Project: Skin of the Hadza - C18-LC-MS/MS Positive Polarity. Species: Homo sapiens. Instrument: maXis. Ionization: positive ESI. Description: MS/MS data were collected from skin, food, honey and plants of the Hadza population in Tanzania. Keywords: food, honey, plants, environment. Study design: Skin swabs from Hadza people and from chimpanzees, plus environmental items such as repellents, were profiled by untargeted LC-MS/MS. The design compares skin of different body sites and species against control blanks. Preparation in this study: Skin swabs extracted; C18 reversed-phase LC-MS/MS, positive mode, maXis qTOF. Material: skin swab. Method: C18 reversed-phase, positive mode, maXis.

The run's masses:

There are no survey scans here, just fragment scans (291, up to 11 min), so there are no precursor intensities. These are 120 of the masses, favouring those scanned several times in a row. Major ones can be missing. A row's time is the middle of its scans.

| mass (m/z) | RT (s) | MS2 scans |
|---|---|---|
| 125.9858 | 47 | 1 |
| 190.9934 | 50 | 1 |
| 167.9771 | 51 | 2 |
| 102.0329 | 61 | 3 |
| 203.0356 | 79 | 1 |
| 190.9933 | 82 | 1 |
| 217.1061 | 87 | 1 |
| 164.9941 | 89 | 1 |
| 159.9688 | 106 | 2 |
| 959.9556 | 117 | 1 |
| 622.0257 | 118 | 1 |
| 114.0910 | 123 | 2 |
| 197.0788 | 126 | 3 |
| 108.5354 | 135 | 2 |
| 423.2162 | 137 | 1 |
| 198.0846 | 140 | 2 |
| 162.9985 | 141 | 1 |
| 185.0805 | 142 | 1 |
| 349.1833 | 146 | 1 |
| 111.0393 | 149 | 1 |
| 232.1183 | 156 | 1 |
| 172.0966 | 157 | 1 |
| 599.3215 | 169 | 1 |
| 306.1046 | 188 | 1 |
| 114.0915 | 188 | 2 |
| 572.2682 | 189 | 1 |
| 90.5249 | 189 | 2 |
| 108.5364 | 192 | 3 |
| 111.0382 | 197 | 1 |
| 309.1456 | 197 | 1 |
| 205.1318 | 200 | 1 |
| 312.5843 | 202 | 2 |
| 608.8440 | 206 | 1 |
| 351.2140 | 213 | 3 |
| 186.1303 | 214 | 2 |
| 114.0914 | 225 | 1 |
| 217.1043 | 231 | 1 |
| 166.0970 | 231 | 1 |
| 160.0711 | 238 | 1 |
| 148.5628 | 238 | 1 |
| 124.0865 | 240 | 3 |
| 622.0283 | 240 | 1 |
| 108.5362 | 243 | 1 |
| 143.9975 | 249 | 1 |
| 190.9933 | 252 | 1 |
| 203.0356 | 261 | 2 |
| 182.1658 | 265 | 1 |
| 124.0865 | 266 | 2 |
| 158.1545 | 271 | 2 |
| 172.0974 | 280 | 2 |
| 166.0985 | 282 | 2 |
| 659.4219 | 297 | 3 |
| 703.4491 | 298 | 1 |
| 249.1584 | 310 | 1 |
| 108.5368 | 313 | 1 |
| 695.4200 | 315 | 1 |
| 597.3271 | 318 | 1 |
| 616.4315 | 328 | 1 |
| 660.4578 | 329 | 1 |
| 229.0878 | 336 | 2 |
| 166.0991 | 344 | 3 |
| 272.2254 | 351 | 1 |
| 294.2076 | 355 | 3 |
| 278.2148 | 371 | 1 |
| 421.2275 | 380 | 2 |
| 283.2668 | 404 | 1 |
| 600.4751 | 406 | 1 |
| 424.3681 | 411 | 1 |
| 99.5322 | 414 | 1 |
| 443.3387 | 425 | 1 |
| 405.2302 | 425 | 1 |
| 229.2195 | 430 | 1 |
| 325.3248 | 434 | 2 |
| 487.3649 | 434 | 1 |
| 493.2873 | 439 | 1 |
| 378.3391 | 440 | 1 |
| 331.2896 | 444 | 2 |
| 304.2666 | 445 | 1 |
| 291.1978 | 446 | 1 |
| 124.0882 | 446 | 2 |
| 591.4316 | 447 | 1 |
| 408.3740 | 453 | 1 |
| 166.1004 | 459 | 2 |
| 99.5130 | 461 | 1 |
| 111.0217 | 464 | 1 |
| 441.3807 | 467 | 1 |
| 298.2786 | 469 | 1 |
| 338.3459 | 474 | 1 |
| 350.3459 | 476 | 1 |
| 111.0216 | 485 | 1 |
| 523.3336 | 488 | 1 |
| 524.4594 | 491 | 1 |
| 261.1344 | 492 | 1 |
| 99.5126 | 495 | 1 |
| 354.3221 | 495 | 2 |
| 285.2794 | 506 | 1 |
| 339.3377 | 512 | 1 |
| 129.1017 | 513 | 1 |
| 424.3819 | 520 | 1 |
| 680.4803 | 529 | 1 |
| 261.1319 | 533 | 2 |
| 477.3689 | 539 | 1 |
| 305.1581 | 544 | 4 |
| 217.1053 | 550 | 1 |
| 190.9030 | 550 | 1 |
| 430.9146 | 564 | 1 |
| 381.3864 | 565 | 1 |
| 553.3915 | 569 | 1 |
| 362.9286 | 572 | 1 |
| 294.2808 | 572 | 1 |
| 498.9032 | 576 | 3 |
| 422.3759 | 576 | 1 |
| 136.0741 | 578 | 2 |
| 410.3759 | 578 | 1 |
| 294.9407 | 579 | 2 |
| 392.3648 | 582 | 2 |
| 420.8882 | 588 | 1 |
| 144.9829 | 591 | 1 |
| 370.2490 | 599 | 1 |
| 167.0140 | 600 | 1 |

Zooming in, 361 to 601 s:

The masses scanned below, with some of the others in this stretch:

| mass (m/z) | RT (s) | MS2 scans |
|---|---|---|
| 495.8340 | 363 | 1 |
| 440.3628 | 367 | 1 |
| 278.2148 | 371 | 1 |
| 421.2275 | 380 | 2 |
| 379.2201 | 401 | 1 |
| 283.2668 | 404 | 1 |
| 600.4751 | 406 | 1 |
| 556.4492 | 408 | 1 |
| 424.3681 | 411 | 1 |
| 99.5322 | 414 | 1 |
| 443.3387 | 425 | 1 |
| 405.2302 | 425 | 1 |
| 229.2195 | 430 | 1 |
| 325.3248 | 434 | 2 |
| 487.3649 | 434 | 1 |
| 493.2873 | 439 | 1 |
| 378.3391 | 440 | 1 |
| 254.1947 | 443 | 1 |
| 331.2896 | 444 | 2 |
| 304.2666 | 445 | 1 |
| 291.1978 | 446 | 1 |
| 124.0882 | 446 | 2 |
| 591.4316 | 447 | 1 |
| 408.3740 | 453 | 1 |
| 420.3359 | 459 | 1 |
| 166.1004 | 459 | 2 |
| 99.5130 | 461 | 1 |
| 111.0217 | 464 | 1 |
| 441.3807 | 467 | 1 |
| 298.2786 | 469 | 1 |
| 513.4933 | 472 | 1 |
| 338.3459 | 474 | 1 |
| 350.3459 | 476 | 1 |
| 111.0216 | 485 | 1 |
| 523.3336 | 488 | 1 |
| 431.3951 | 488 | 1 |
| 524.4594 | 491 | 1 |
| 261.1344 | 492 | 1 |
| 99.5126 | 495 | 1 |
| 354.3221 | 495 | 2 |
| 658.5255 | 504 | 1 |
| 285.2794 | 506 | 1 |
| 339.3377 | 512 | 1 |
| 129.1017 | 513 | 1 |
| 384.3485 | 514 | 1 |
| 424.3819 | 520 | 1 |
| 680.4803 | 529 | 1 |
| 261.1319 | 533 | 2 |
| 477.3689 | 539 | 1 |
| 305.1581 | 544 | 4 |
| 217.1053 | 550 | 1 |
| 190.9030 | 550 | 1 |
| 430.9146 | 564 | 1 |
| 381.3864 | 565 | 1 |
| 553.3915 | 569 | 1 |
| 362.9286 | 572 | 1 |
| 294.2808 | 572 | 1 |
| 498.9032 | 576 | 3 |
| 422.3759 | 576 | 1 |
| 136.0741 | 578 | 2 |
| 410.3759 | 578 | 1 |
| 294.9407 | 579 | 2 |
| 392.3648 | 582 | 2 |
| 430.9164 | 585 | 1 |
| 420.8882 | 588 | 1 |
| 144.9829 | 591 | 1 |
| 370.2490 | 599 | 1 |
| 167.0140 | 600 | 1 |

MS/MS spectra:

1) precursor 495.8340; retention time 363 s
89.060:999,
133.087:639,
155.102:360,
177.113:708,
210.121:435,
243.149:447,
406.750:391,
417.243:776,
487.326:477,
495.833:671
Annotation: Small ions: 89.060 C4H9O2+. Possible markers: 89.060 (polyethylene glycol unit). No formula scored well. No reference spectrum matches.

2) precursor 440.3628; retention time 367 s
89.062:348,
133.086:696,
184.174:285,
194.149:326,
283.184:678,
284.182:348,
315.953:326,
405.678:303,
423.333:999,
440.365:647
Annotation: No formula scored well. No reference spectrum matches.

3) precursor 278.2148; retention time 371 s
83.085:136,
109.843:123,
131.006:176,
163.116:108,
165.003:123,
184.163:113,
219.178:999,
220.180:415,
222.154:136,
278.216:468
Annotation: Tentative composition C17H28NO2+. A better scan would help confirm this. Much of the strong signal is not assigned to this ion.

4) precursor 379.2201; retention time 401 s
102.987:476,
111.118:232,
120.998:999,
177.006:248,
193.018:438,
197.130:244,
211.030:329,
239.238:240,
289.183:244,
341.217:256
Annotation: Small ions: 111.118 C8H15+. No formula scored well. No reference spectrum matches.

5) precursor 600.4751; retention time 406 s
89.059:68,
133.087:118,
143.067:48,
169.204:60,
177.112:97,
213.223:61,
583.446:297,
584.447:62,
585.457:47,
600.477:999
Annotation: Neutral losses: NH3 to 583.446. Small ions: 89.059 C4H9O2+. Possible markers: 89.059 (polyethylene glycol unit). No formula scored well. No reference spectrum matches.

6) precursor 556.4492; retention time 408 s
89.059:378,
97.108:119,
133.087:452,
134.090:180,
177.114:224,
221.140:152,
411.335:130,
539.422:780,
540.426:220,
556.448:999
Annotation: Neutral losses: NH3 to 539.422. Small ions: 89.059 C4H9O2+. Possible markers: 89.059 (polyethylene glycol unit). No formula scored well. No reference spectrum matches.

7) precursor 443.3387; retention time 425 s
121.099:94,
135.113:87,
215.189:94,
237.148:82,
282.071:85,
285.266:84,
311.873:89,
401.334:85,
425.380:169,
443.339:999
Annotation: Tentative composition C23H48NaO6+. This ion alone may not settle the call.

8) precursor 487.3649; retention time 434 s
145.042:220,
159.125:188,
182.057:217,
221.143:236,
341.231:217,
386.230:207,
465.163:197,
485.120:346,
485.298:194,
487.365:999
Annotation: Tentative composition C25H52NaO7+. This ion alone may not settle the call. Much of the strong signal is not assigned to this ion.

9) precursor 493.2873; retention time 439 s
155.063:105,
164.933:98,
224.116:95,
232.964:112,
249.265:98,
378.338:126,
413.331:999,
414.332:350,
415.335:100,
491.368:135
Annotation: Neutral losses: SO3 to 413.331. No formula scored well. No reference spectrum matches.

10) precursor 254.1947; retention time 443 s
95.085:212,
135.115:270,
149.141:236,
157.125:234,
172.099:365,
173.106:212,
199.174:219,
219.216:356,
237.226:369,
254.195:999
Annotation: Small ions: 149.141 C5H17N4O+. No formula scored well. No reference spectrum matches.

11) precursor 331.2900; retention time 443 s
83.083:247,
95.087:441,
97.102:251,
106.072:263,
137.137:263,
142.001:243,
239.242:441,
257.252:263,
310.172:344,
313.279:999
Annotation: Neutral losses: H2O to 313.279. Small ions: 97.102 C7H13+. No formula scored well. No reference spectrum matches.

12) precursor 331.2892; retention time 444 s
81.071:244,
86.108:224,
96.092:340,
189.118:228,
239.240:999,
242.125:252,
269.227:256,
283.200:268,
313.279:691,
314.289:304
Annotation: Neutral losses: H2O to 313.279. Small ions: 81.071 C6H9+. No formula scored well. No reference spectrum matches.

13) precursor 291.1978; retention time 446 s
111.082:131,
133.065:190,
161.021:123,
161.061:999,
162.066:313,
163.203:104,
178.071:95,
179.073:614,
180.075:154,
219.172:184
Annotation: Ion formula C18H27O3+; adduct and structure open. A better scan would help confirm this.

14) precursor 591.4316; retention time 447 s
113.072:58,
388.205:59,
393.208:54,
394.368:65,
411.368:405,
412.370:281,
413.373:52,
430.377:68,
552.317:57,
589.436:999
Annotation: Tentative composition C35H59O7+. A better scan would help confirm this.

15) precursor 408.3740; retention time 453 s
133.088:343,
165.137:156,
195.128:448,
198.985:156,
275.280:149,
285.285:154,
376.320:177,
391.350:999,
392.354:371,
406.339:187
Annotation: No formula scored well. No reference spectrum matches.

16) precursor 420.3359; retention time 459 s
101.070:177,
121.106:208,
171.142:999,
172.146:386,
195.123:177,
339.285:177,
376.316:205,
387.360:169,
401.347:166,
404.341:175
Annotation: Tentative composition C22H46NO6+. A better scan would help confirm this. Much of the strong signal is not assigned to this ion.

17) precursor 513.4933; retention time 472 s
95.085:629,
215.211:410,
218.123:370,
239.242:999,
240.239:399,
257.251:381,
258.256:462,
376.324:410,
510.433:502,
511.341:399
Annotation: Tentative composition C32H65O4+. A better scan would help confirm this. Much of the strong signal is not assigned to this ion.

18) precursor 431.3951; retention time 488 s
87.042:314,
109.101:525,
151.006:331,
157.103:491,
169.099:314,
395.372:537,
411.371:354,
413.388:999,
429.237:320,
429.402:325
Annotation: Neutral losses: 2 H2O to 395.372. Small ions: 109.101 C8H13+. No formula scored well. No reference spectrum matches.

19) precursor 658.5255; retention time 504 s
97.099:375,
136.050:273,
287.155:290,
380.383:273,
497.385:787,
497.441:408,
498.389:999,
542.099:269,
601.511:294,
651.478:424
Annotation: Tentative composition C37H72NO8+. Much of the strong signal is not assigned to this ion.

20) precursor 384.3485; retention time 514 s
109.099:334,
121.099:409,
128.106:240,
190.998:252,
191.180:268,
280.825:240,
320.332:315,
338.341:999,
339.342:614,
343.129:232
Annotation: Tentative composition C23H46NO3+. Much of the strong signal is not assigned to this ion.

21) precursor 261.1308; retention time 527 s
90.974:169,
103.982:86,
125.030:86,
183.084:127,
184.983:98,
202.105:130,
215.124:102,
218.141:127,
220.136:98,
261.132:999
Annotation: Neutral losses: CH2O2 to 215.124, C6H6 to 183.084. No formula scored well. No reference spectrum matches.

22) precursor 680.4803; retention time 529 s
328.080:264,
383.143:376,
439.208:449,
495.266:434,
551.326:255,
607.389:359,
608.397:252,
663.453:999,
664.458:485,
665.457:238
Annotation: [M+NH4]+ of C42H63O4P, probably Tris(2,4-di-tert-butylphenyl)phosphate, CC(C)(C)c1ccc(OP(=O)(Oc2ccc(C(C)(C)C)cc2C(C)(C)C)Oc2ccc(C(C)(C)C)cc2C(C)(C)C)c(C(C)(C)C)c1. Estimated probability 0.79.
Assigned peaks:
  383.143 C22H24O4P+
  439.208 C26H32O4P+
  495.266 C30H40O4P+
  551.326 C34H48O4P+
  607.389 C38H56O4P+ (loss of C4H11N)
  663.453 C42H64O4P+ (loss of NH3)
Candidates for C42H63O4P [M+NH4]+, with the chance of each:
  Tris(2,4-di-tert-butylphenyl)phosphate, CC(C)(C)c1ccc(OP(=O)(Oc2ccc(C(C)(C)C)cc2C(C)(C)C)Oc2ccc(C(C)(C)C)cc2C(C)(C)C)c(C(C)(C)C)c1, p=79%
  other, p=21%

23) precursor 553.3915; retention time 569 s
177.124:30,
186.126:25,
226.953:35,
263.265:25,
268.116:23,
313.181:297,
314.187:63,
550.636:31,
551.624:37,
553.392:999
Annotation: Tentatively CCCCCCCCCCCCOC(=O)CCSCCC(=O)OCCCCCCC(O)CCCCC or a related isomer (C30H58O5S, [M+Na]+). This ion alone may not settle the call. Estimated probability 0.54.
Assigned peaks:
  313.181 C15H30NaO3S+
  553.392 C30H58NaO5S+ (precursor)

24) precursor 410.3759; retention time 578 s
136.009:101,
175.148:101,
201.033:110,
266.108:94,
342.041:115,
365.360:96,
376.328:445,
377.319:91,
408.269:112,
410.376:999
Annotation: No formula scored well. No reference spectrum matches.

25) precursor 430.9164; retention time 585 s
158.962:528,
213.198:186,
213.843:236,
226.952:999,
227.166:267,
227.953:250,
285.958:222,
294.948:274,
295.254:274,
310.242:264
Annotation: Reads as salt cluster ion. A better scan would help confirm this. Estimated probability 0.66.

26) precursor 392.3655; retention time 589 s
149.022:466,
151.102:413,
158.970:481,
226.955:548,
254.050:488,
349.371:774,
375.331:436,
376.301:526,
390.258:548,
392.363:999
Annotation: No formula scored well. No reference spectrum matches.

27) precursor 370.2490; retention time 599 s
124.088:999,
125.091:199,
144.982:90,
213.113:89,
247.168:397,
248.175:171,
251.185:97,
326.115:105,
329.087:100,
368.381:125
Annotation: No formula scored well. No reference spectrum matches.

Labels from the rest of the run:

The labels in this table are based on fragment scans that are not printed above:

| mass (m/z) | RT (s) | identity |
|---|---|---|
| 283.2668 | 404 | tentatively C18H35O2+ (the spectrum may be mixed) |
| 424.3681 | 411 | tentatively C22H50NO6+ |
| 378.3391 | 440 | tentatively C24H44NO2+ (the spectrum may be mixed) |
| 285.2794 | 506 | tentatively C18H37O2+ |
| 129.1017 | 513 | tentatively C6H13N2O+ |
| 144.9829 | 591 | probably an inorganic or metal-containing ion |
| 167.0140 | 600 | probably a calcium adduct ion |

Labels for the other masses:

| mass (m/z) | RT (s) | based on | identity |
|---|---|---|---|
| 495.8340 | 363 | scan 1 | unknown |
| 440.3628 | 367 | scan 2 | unknown |
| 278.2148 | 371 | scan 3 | tentatively C17H28NO2+ (the spectrum may be mixed) |
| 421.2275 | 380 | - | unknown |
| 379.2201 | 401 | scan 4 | unknown |
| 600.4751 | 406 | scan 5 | unknown |
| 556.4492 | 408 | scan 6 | unknown |
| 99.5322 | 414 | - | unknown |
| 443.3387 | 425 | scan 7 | tentatively C23H48NaO6+ |
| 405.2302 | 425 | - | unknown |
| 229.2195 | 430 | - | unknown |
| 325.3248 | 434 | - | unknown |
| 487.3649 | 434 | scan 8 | tentatively C25H52NaO7+ (the spectrum may be mixed) |
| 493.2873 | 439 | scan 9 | unknown |
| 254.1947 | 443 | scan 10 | unknown |
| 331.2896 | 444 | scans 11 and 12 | unknown |
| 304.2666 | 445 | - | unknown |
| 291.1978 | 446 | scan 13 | probably C18H27O3+ |
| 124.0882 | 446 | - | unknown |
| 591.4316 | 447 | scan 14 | tentatively C35H59O7+ |
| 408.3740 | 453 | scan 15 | unknown |
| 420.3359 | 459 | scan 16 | tentatively C22H46NO6+ (the spectrum may be mixed) |
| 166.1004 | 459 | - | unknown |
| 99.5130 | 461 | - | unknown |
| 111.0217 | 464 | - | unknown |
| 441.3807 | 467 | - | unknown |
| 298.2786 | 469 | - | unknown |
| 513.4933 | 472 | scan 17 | tentatively C32H65O4+ (the spectrum may be mixed) |
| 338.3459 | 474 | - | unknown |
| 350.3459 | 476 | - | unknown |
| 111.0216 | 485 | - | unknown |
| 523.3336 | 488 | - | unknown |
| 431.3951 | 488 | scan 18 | unknown |
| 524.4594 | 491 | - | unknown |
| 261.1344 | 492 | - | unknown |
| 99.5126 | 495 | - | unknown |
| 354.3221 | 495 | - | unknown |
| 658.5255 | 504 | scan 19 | tentatively C37H72NO8+ (the spectrum may be mixed) |
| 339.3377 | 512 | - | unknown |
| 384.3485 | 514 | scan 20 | tentatively C23H46NO3+ (the spectrum may be mixed) |
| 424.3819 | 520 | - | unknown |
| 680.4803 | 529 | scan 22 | likely Tris(2,4-di-tert-butylphenyl)phosphate, C42H63O4P [M+NH4]+, usually a lab contaminant |
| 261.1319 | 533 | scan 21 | unknown |
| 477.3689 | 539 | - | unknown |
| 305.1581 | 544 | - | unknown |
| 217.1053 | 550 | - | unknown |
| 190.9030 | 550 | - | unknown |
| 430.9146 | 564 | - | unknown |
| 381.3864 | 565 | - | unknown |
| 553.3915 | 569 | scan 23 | tentatively CCCCCCCCCCCCOC(=O)CCSCCC(=O)OCCCCCCC(O)CCCCC or an isomer, C30H58O5S [M+Na]+, usually a lab contaminant |
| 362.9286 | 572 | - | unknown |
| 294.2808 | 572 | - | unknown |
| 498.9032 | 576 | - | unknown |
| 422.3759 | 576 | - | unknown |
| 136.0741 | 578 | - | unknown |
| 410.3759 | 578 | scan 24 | unknown |
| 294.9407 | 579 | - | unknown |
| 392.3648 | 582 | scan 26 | unknown |
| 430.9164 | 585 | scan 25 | probably a salt cluster ion |
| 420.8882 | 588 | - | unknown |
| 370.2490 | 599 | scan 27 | unknown |